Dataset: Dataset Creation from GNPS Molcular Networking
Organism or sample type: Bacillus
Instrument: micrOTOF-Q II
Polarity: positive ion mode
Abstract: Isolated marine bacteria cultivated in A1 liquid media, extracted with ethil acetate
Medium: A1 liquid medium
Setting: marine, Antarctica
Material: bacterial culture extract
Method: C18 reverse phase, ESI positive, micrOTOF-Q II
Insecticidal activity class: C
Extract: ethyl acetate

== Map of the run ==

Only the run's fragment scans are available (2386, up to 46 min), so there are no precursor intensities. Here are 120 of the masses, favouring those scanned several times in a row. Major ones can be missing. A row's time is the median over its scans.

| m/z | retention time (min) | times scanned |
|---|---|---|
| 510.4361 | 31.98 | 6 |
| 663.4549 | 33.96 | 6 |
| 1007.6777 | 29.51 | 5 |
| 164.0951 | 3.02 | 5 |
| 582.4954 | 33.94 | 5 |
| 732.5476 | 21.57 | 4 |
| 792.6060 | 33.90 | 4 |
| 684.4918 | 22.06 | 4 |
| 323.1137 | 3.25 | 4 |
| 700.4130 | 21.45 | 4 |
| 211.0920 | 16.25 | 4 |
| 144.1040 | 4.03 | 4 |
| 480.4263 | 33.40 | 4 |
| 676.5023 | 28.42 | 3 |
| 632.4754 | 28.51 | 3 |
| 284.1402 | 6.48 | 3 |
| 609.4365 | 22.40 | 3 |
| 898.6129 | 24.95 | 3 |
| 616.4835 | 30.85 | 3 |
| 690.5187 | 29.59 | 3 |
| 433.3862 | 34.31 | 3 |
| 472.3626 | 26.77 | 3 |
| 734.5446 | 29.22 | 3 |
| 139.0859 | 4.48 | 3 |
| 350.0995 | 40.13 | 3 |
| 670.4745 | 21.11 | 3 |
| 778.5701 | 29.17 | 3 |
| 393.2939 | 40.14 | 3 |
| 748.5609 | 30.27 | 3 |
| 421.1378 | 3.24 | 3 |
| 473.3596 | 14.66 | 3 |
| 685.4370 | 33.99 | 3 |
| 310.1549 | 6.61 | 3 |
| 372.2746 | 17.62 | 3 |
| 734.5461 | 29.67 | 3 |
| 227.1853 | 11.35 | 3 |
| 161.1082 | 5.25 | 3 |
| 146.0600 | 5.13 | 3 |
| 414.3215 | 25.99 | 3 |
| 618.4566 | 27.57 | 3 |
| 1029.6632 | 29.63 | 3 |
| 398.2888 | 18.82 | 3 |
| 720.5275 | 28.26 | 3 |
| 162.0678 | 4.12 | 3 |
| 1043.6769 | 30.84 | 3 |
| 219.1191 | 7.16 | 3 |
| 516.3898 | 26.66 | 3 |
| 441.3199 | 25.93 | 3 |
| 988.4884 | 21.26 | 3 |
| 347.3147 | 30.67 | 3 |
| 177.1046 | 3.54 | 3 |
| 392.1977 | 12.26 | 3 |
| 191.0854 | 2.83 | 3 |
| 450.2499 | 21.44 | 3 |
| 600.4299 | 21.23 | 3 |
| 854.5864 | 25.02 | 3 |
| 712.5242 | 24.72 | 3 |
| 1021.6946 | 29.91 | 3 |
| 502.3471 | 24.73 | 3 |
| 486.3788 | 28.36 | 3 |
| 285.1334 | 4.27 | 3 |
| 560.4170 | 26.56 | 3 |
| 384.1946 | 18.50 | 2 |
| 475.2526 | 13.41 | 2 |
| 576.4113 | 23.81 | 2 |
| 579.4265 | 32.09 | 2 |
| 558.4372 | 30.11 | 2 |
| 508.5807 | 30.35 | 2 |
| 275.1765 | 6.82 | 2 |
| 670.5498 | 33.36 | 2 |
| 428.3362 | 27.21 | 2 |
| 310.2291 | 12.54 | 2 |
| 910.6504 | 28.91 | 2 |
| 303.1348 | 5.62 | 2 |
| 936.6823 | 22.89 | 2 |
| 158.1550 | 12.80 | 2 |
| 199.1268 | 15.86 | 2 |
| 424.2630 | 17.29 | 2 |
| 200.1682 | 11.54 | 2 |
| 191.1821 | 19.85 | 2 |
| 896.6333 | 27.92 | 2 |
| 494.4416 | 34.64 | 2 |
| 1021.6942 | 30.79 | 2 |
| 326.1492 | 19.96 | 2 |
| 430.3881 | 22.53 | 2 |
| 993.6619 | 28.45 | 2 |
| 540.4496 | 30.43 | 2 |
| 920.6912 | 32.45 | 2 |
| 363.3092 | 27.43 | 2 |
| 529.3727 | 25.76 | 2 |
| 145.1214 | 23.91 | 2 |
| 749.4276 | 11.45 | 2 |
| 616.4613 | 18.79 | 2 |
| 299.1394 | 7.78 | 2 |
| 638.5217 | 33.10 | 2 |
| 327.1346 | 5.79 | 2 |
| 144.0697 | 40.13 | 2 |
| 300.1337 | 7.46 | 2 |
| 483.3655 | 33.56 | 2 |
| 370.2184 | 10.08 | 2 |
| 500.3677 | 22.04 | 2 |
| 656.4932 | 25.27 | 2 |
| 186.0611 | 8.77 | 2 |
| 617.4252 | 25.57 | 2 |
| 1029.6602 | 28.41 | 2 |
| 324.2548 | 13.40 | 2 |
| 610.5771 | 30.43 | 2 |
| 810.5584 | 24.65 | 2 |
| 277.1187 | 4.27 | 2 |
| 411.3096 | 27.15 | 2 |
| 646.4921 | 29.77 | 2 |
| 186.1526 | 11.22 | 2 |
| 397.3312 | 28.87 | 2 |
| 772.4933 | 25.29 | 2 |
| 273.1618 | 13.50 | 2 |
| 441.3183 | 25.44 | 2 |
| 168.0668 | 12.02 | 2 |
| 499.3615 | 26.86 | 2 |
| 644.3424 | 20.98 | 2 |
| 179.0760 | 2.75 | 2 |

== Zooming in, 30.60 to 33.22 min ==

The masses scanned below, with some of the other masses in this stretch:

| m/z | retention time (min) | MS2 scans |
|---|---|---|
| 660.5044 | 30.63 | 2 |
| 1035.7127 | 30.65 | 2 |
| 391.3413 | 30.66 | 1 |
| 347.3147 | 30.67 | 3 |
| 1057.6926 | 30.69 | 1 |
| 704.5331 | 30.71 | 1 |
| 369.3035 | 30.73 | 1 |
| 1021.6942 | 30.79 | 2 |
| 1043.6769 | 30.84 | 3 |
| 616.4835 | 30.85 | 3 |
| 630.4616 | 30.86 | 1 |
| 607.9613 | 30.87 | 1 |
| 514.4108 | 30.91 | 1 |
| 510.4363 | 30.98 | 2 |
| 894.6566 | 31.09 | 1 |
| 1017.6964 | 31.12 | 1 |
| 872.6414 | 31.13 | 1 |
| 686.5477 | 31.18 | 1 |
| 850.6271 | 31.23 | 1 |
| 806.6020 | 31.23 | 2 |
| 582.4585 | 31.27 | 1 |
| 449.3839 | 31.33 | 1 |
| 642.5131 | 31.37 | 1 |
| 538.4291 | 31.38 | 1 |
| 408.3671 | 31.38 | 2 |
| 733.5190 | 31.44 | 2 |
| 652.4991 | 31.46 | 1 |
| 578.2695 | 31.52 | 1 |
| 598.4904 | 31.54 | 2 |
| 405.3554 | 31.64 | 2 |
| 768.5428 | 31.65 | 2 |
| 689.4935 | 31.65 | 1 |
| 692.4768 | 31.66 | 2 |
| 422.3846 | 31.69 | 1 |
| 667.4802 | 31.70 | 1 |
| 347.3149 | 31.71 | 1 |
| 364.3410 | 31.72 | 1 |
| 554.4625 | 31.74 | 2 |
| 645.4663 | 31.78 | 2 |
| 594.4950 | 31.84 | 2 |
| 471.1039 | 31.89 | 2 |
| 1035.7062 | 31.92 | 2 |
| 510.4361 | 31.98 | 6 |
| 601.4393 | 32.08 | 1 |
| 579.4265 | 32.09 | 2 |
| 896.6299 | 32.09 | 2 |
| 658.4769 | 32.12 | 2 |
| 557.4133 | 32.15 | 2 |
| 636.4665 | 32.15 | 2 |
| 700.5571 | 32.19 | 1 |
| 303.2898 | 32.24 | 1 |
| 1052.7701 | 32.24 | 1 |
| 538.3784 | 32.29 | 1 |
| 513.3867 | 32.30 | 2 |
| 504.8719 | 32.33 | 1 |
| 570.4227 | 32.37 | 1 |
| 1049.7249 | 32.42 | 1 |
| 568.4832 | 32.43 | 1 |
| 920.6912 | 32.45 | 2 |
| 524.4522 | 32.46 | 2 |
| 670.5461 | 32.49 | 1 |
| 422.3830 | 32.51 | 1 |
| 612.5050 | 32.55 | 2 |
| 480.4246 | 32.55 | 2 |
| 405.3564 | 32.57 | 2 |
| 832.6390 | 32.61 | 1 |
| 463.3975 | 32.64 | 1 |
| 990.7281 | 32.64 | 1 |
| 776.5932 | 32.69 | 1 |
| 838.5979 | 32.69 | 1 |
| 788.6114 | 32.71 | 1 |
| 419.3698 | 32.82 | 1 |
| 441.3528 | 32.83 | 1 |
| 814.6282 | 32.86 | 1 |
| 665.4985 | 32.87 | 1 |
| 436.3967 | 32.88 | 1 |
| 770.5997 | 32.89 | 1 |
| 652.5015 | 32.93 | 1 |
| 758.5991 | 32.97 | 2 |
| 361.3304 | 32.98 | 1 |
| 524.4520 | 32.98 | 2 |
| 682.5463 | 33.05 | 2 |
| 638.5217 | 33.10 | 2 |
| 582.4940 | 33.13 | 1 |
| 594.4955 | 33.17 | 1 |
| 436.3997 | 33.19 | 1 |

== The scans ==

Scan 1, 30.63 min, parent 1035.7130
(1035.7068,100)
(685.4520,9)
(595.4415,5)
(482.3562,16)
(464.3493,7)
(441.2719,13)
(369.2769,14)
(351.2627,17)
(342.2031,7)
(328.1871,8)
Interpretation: Tentatively Lichenysin G15, CCC(C)C1NC(=O)C(CC(C)C)NC(=O)C(CC(=O)O)NC(=O)C(C(C)C)NC(=O)C(CC(C)C)NC(=O)C(CC(C)C)NC(=O)C(CCC(N)=O)NC(=O)CC(CCCCCCCCCC(C)C)OC1=O or a related isomer (C53H94N8O12, [M+H]+).

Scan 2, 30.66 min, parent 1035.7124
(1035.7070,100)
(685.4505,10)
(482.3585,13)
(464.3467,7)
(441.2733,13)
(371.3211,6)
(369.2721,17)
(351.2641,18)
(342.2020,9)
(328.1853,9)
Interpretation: Tentatively Lichenysin G15, CCC(C)C1NC(=O)C(CC(C)C)NC(=O)C(CC(=O)O)NC(=O)C(C(C)C)NC(=O)C(CC(C)C)NC(=O)C(CC(C)C)NC(=O)C(CCC(N)=O)NC(=O)CC(CCCCCCCCCC(C)C)OC1=O or a related isomer (C53H94N8O12, [M+H]+).

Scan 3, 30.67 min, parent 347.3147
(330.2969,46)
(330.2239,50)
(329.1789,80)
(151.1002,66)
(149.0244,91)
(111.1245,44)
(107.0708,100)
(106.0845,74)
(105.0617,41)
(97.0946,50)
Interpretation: Ion formula probably C20H43O4+. This ion alone may not settle the call. Some main peaks are unassigned, so the spectrum may be mixed.

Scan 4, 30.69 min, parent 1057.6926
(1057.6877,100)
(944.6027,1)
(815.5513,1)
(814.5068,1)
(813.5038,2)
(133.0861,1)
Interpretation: Appears at about the same time as scan 1, and together they fit one molecule, C53H94N8O12, as [M+H]+ there and [M+Na]+ here. Tentatively Lichenysin G15, CCC(C)C1NC(=O)C(CC(C)C)NC(=O)C(CC(=O)O)NC(=O)C(C(C)C)NC(=O)C(CC(C)C)NC(=O)C(CC(C)C)NC(=O)C(CCC(N)=O)NC(=O)CC(CCCCCCCCCC(C)C)OC1=O or a related isomer (C53H94N8O12, [M+Na]+). This ion alone may not settle the call.

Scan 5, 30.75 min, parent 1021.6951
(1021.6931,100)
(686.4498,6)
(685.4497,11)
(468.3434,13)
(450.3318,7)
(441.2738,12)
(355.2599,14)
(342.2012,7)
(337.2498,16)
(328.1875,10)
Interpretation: Tentatively CCCCCCCCCCCC1CC(=O)NC(CCC(N)=O)C(=O)NC(CC(C)C)C(=O)NC(CC(C)C)C(=O)NC(C(C)C)C(=O)NC(CC(=O)O)C(=O)NC(CC(C)C)C(=O)NC(C(C)CC)C(=O)O1 or a related isomer (C52H92N8O12, [M+H]+).

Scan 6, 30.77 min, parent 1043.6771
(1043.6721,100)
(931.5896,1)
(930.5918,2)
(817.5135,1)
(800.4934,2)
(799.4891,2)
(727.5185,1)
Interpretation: Comes out with scan 5, and the two masses fit one molecule, C52H92N8O12, as [M+H]+ there and [M+Na]+ here. Tentatively CCCCCCCCCCCC1CC(=O)NC(CCC(N)=O)C(=O)NC(CC(C)C)C(=O)NC(CC(C)C)C(=O)NC(C(C)C)C(=O)NC(CC(=O)O)C(=O)NC(CC(C)C)C(=O)NC(C(C)CC)C(=O)O1 or a related isomer (C52H92N8O12, [M+Na]+). This ion alone may not settle the call.

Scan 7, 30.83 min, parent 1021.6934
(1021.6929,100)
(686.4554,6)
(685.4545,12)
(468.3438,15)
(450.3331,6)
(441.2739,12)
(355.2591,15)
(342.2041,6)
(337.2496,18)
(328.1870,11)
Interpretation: Tentatively CCCCCCCCCCCC1CC(=O)NC(CCC(N)=O)C(=O)NC(CC(C)C)C(=O)NC(CC(C)C)C(=O)NC(C(C)C)C(=O)NC(CC(=O)O)C(=O)NC(CC(C)C)C(=O)NC(C(C)CC)C(=O)O1 or a related isomer (C52H92N8O12, [M+H]+).

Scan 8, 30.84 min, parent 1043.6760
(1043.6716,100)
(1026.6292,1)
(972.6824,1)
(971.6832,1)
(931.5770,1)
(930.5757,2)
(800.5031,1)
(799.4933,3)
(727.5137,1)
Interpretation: Appears at about the same time as scan 5, and together they fit one molecule, C52H92N8O12, as [M+H]+ there and [M+Na]+ here. Tentatively CCCCCCCCCCCC1CC(=O)NC(CCC(N)=O)C(=O)NC(CC(C)C)C(=O)NC(CC(C)C)C(=O)NC(C(C)C)C(=O)NC(CC(=O)O)C(=O)NC(CC(C)C)C(=O)NC(C(C)CC)C(=O)O1 or a related isomer (C52H92N8O12, [M+Na]+). This ion alone may not settle the call.

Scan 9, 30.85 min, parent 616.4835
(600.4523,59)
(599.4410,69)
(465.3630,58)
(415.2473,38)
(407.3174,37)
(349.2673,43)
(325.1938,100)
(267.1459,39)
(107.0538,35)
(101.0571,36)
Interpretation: Unassigned.

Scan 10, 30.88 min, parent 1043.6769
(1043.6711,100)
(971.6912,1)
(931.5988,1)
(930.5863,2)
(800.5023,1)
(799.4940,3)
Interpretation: Appears at about the same time as scan 5, and the two masses fit one molecule, C52H92N8O12, as [M+H]+ there and [M+Na]+ here. Tentatively CCCCCCCCCCCC1CC(=O)NC(CCC(N)=O)C(=O)NC(CC(C)C)C(=O)NC(CC(C)C)C(=O)NC(C(C)C)C(=O)NC(CC(=O)O)C(=O)NC(CC(C)C)C(=O)NC(C(C)CC)C(=O)O1 or a related isomer (C52H92N8O12, [M+Na]+). This ion alone may not settle the call.

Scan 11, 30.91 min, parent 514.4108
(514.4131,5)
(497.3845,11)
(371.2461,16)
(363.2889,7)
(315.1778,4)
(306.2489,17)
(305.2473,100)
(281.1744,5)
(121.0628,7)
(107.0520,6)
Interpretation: Neutral losses: NH3 to 497.3845.

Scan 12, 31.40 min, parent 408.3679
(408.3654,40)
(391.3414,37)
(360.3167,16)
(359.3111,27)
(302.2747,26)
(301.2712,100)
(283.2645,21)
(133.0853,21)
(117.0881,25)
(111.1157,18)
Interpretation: Likely formula C22H46O5 ([M+NH4]+, ion C22H50NO5+). Some main peaks are unassigned, so the spectrum may be mixed.

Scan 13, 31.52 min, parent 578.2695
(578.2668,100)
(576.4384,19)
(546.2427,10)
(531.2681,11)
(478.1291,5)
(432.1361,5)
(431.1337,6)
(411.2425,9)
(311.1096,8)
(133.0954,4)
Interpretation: Neutral losses: CH4O to 546.2427.

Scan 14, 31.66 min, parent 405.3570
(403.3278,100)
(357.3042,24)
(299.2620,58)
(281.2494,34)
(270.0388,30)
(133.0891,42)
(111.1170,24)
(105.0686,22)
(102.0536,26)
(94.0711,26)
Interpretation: Fragments with one fitting formula: 111.1170 C8H15+, 102.0536 C4H8NO2+.

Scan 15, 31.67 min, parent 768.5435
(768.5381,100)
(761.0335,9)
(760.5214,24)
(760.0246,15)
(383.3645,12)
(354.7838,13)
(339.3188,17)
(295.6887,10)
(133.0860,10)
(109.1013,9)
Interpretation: Fragments with one fitting formula: 109.1013 C8H13+.

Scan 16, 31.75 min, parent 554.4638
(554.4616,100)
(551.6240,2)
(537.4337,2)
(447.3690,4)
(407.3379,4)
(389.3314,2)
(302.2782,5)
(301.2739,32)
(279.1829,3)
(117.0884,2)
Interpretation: Likely formula C29H60O8 ([M+NH4]+, ion C29H64NO8+).
Peak assignments:
301.2739 = C18H37O3+
407.3379 = C22H47O6+ loss of C7H17NO2
537.4337 = C29H61O8+ loss of NH3
554.4616 = C29H64NO8+ (precursor)

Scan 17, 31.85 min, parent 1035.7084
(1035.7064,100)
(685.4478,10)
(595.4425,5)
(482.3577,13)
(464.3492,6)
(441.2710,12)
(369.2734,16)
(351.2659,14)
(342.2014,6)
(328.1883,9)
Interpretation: Tentatively Lichenysin G15, CCC(C)C1NC(=O)C(CC(C)C)NC(=O)C(CC(=O)O)NC(=O)C(C(C)C)NC(=O)C(CC(C)C)NC(=O)C(CC(C)C)NC(=O)C(CCC(N)=O)NC(=O)CC(CCCCCCCCCC(C)C)OC1=O or a related isomer (C53H94N8O12, [M+H]+).

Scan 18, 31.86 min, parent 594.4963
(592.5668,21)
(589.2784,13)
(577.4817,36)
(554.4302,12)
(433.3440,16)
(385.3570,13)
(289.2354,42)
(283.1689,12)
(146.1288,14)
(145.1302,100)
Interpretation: Ion formula probably C32H68NO8+. This scan alone may not settle the call. Some main peaks are unassigned, so the spectrum may be mixed.

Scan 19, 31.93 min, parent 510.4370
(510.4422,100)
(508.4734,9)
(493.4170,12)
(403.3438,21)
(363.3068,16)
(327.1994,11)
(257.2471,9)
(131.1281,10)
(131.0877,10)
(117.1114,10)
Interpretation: Fragments with one fitting formula: 131.1281 C5H15N4+, 117.1114 C4H13N4+.

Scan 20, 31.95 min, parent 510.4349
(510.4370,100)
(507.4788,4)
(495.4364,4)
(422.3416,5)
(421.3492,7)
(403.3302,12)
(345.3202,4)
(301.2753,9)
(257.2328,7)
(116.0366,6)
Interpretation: Ion formula probably C27H60NO7+. This scan alone may not settle the call.

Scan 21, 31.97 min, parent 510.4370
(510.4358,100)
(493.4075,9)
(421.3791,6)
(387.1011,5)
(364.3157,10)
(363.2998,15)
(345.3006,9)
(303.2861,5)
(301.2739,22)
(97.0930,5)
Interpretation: Ion formula probably C27H60NO7+. This scan alone may not settle the call.

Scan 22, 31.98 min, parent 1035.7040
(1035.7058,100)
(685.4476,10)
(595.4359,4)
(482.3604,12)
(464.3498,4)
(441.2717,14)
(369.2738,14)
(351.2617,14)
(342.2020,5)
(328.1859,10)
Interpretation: Tentatively Lichenysin G15, CCC(C)C1NC(=O)C(CC(C)C)NC(=O)C(CC(=O)O)NC(=O)C(C(C)C)NC(=O)C(CC(C)C)NC(=O)C(CC(C)C)NC(=O)C(CCC(N)=O)NC(=O)CC(CCCCCCCCCC(C)C)OC1=O or a related isomer (C53H94N8O12, [M+H]+).

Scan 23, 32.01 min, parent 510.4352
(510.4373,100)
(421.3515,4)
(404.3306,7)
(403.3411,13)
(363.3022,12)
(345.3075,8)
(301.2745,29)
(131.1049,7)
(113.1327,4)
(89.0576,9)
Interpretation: Ion formula probably C27H60NO7+. This scan alone may not settle the call.

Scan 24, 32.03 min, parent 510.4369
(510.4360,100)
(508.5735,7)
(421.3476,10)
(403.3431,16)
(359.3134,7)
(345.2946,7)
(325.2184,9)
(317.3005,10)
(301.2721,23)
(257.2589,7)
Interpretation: Ion formula probably C27H60NO7+. This scan alone may not settle the call.

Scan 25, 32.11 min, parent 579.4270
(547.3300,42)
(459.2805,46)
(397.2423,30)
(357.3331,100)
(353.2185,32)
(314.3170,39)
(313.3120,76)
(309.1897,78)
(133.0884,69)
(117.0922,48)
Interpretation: Fragments with one fitting formula: 117.0922 C6H13O2+.

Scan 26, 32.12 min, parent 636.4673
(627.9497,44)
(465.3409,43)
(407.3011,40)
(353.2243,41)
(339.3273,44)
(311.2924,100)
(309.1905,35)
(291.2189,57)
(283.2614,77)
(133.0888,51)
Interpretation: Formula candidates: C33H66NO10+ 0.09.

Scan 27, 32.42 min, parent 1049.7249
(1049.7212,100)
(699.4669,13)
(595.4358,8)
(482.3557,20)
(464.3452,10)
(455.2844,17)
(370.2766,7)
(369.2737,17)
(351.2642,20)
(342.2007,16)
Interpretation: Likely formula C54H96N8O12 ([M+H]+, ion C54H97N8O12+).
Candidates for C54H96N8O12 [M+H]+, with the chance of each:
[Ile2,4]lichenysin G15, CCC(C)C1NC(=O)C(CC(C)C)NC(=O)C(C(C)CC)NC(=O)C(CCC(N)=O)NC(=O)CC(CCCCCCCCCC(C)C)OC(=O)C(C(C)CC)NC(=O)C(CC(C)C)NC(=O)C(CC(=O)O)NC1=O, p=0.16
[Ile4]lichenysin G15, CCC(C)C1NC(=O)C(CC(C)C)NC(=O)C(CC(C)C)NC(=O)C(CCC(N)=O)NC(=O)CC(CCCCCCCCCC(C)C)OC(=O)C(C(C)CC)NC(=O)C(CC(C)C)NC(=O)C(CC(=O)O)NC1=O, p=0.15
Lichenysin-G8a, CCC(C)CCCCCCCCC1CC(=O)NC(CCC(N)=O)C(=O)NC(CC(C)C)C(=O)NC(CC(C)C)C(=O)NC(C(C)CC)C(=O)NC(CC(=O)O)C(=O)NC(CC(C)C)C(=O)NC(C(C)CC)C(=O)O1, p=0.11
Lichenysin-G9a, CCC(C)CCCCCCCCC1CC(=O)NC(CCC(N)=O)C(=O)NC(C(C)CC)C(=O)NC(CC(C)C)C(=O)NC(C(C)CC)C(=O)NC(CC(=O)O)C(=O)NC(CC(C)C)C(=O)NC(C(C)CC)C(=O)O1, p=0.10
CCCCCCCCCCCCCC1CC(=O)NC(CCC(N)=O)C(=O)NC(CC(C)C)C(=O)NC(CC(C)C)C(=O)NC(C(C)C)C(=O)NC(CC(=O)O)C(=O)NC(CC(C)C)C(=O)NC(C(C)CC)C(=O)O1, p=0.03
something else, p=0.45

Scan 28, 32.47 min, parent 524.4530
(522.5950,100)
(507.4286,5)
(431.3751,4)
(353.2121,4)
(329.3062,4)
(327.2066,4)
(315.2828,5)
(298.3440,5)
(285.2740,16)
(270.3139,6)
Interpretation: Ion formula probably C28H62NO7+. Some main peaks are unassigned, so the spectrum may be mixed.

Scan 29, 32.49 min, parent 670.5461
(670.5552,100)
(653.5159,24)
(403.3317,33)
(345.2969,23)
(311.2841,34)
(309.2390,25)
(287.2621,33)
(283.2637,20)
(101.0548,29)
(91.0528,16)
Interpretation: Neutral losses: NH3 to 653.5159. Formula candidates: C42H72NO5+ 0.16.

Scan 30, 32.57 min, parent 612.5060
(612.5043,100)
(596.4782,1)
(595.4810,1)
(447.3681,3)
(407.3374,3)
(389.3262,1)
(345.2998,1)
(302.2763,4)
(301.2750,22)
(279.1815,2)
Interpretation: Ion formula probably C32H70NO9+.
Peak assignments:
407.3374 = C22H47O6+
595.4810 = C32H67O9+ loss of NH3
612.5043 = C32H70NO9+ (precursor)

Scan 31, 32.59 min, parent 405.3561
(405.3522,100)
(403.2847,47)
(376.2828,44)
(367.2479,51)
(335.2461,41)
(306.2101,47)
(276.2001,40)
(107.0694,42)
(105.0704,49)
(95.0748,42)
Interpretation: Ion formula probably C23H49O5+. This ion alone may not settle the call.

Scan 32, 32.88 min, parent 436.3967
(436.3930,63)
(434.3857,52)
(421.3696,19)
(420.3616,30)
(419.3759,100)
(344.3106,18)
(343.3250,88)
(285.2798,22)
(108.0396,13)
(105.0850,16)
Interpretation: Not annotated.

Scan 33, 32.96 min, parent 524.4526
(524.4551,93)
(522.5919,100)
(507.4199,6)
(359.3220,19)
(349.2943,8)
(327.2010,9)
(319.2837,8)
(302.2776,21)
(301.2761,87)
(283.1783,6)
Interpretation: Ion formula C28H62NO7+; adduct and structure open. This scan alone may not settle the call. Some main peaks are unassigned, so the spectrum may be mixed.

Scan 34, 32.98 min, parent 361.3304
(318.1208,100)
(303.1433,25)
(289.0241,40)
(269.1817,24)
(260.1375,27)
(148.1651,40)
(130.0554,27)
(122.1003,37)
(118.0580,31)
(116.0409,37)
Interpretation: Ion formula C21H45O4+; adduct and structure open. This ion alone may not settle the call. Some main peaks are unassigned, so the spectrum may be mixed.

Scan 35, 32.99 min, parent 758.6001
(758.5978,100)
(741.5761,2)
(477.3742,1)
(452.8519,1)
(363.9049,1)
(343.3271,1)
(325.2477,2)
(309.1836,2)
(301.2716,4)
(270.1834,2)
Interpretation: Formula candidates: C45H80N3O6+ 0.12.

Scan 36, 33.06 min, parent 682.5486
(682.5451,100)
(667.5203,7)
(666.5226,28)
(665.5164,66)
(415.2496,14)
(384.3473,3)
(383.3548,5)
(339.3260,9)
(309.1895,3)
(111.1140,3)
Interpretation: Likely formula C36H72O10 ([M+NH4]+, ion C36H76NO10+).
Peak assignments:
309.1895 = C14H29O7+
339.3260 = C22H43O2+
415.2496 = C18H39O10+
665.5164 = C36H73O10+ loss of NH3
682.5451 = C36H76NO10+ (precursor)
Candidates for C36H72O10 [M+NH4]+, with the chance of each:
CCCCCCCCC=CCCCCCCCCOCCOCCOCCOCCOCCOCCOCCOCCOCCO, p=0.45
CCCCCCCCCCCCCCCCCCCC(=O)OCCOCCOCCOCCOCCOCCOCCOCCO (in silico), p=0.04
something else, p=0.51

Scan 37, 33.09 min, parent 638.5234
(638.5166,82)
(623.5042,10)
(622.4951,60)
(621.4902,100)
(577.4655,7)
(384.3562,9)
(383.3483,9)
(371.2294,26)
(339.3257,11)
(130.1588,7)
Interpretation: Likely formula C34H68O9 ([M+NH4]+, ion C34H72NO9+).
Peak assignments:
339.3257 = C22H43O2+
371.2294 = C16H35O9+
577.4655 = C32H65O8+ loss of C2H7NO
621.4902 = C34H69O9+ loss of NH3
638.5166 = C34H72NO9+ (precursor)
Candidates for C34H68O9 [M+NH4]+, with the chance of each:
CCCCCCCCC=CCCCCCCCCOCCOCCOCCOCCOCCOCCOCCOCCO, p=0.40
something else, p=0.60

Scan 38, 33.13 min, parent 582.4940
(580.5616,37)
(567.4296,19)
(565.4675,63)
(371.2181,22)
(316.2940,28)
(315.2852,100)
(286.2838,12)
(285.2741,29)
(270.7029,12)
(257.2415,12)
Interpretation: Neutral losses: NH3 to 565.4675.

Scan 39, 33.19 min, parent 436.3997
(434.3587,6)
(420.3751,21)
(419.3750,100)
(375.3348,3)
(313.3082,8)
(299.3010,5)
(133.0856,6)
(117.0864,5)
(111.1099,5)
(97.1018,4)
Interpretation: Likely formula C24H50O5 ([M+NH4]+, ion C24H54NO5+). This scan alone may not settle the call.
Peak assignments:
97.1018 = C7H13+
419.3750 = C24H51O5+ loss of NH3
Candidates for C24H50O5 [M+NH4]+, with the chance of each:
2-[2-[2-(2-hexadecoxyethoxy)ethoxy]ethoxy]ethanol, CCCCCCCCCCCCCCCCOCCOCCOCCOCCO, p=0.39
something else, p=0.61

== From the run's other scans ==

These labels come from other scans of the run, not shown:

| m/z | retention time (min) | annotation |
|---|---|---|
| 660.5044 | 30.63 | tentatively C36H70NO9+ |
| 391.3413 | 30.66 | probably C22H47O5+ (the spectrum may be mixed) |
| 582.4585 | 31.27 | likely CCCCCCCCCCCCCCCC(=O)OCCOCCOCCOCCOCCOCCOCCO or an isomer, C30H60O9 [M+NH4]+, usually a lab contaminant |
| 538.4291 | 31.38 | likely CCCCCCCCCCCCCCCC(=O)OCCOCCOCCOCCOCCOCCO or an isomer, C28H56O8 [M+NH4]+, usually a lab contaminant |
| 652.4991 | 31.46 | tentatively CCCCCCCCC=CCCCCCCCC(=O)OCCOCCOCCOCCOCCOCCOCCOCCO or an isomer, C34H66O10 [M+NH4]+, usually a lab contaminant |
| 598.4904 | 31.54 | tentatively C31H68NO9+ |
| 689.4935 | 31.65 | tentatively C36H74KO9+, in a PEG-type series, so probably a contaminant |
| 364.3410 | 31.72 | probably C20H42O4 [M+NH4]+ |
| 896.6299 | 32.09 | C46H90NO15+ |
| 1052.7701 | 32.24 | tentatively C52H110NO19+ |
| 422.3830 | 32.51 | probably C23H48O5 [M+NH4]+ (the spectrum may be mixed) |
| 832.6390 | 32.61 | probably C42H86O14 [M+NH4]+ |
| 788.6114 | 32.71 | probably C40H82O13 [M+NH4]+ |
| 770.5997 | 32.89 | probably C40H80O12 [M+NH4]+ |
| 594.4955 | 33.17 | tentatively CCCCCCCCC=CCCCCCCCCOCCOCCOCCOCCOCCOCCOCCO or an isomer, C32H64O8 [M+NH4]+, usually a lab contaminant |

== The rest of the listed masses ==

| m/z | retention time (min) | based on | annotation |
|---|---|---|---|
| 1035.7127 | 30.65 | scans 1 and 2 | tentatively Lichenysin G15 or an isomer, C53H94N8O12 [M+H]+ |
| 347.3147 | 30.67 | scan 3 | tentatively C20H43O4+ (the spectrum may be mixed) |
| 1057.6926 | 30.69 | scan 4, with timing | probably [M+Na]+ of the molecule that gives 1035.7127 (tentatively Lichenysin G15 or an isomer) |
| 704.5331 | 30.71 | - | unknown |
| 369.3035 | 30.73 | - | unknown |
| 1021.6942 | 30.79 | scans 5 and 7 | tentatively CCCCCCCCCCCC1CC(=O)NC(CCC(N)=O)C(=O)NC(CC(C)C)C(=O)NC(CC(C)C)C(=O)NC(C(C)C)C(=O)NC(CC(=O)O)C(=O)NC(CC(C)C)C(=O)NC(C(C)CC)C(=O)O1 or an isomer, C52H92N8O12 [M+H]+ |
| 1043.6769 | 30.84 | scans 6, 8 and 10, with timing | probably [M+Na]+ of the molecule that gives 1021.6942 (C52H92N8O12) |
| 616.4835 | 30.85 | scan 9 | unknown |
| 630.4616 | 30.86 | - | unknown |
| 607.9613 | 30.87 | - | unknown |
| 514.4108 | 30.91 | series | probably a PEG-type polymer or detergent, in a series 44.026 Da apart in neutral mass |
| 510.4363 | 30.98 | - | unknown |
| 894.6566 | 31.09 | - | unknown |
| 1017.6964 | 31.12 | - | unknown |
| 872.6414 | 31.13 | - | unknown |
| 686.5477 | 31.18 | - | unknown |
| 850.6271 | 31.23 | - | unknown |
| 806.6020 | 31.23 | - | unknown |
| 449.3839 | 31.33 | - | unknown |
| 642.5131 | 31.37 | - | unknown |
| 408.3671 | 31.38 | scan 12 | probably C22H46O5 [M+NH4]+ (the spectrum may be mixed) |
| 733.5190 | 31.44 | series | probably a PEG-type polymer or detergent, in a series 44.026 Da apart in neutral mass |
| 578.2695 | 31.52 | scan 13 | unknown |
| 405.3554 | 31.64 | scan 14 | unknown |
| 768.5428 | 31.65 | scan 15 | unknown |
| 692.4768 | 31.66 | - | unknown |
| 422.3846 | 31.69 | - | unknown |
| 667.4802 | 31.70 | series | probably a PEG-type polymer or detergent, in a series 44.026 Da apart in neutral mass |
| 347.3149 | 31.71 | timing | probably [M+H]+ of the molecule that gives 364.3410 (C20H42O4) |
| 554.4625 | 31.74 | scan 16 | probably C29H60O8 [M+NH4]+ |
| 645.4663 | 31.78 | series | probably a PEG-type polymer or detergent, in a series 44.026 Da apart in neutral mass |
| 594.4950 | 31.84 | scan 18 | tentatively C32H68NO8+ (the spectrum may be mixed) |
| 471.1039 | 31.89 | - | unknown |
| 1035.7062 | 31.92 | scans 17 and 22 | tentatively Lichenysin G15 or an isomer, C53H94N8O12 [M+H]+ |
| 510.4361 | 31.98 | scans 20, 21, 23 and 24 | tentatively C27H60NO7+ |
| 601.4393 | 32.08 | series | probably a PEG-type polymer or detergent, in a series 44.026 Da apart in neutral mass |
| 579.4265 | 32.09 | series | probably a PEG-type polymer or detergent, in a series 44.026 Da apart in neutral mass |
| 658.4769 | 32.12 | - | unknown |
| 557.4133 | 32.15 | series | probably a PEG-type polymer or detergent, in a series 44.026 Da apart in neutral mass |
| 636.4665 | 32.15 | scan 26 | unknown |
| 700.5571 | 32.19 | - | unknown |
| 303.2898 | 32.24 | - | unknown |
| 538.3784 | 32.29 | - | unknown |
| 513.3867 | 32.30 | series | probably a PEG-type polymer or detergent, in a series 44.026 Da apart in neutral mass |
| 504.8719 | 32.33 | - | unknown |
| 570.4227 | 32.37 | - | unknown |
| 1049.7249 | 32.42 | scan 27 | probably C54H96N8O12 [M+H]+ |
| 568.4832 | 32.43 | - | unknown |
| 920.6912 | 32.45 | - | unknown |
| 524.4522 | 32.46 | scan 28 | tentatively C28H62NO7+ (the spectrum may be mixed) |
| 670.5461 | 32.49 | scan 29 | unknown |
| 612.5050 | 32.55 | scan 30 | tentatively C32H70NO9+ |
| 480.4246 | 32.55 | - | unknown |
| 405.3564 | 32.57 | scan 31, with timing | probably [M+H]+ of the molecule that gives 422.3830 (C23H48O5) |
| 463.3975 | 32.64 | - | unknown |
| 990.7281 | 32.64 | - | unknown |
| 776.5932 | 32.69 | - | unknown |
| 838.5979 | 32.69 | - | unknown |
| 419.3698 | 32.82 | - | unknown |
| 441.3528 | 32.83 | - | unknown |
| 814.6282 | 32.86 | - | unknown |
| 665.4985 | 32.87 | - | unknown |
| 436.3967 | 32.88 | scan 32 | unknown |
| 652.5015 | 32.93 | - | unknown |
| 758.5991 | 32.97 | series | probably a PEG-type polymer or detergent, in a series 44.026 Da apart in neutral mass |
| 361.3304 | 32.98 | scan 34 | probably C21H45O4+ (the spectrum may be mixed) |
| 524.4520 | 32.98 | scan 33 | probably C28H62NO7+ (the spectrum may be mixed) |
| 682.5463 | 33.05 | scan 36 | probably C36H72O10 [M+NH4]+ |
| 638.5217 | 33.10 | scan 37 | probably C34H68O9 [M+NH4]+ |
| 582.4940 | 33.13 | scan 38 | unknown |
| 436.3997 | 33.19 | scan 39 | probably C24H50O5 [M+NH4]+ |

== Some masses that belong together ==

- At 30.65 min, 2 masses probably come from one molecule, tentatively Lichenysin G15 or an isomer (C53H94N8O12): 1035.7127 [M+H]+ and 1057.6926 [M+Na]+.
- At 30.79 min, 2 masses probably come from one molecule, tentatively CCCCCCCCCCCC1CC(=O)NC(CCC(N)=O)C(=O)NC(CC(C)C)C(=O)NC(CC(C)C)C(=O)NC(C(C)C)C(=O)NC(CC(=O)O)C(=O)NC(CC(C)C)C(=O)NC(C(C)CC)C(=O)O1 or an isomer (C52H92N8O12): 1021.6942 [M+H]+ and 1043.6769 [M+Na]+.
- At 31.72 min, 2 masses probably come from one molecule, C20H42O4: 364.3410 [M+NH4]+ and 347.3149 [M+H]+.
- At 32.51 min, 2 masses probably come from one molecule, C23H48O5: 422.3830 [M+NH4]+ and 405.3564 [M+H]+.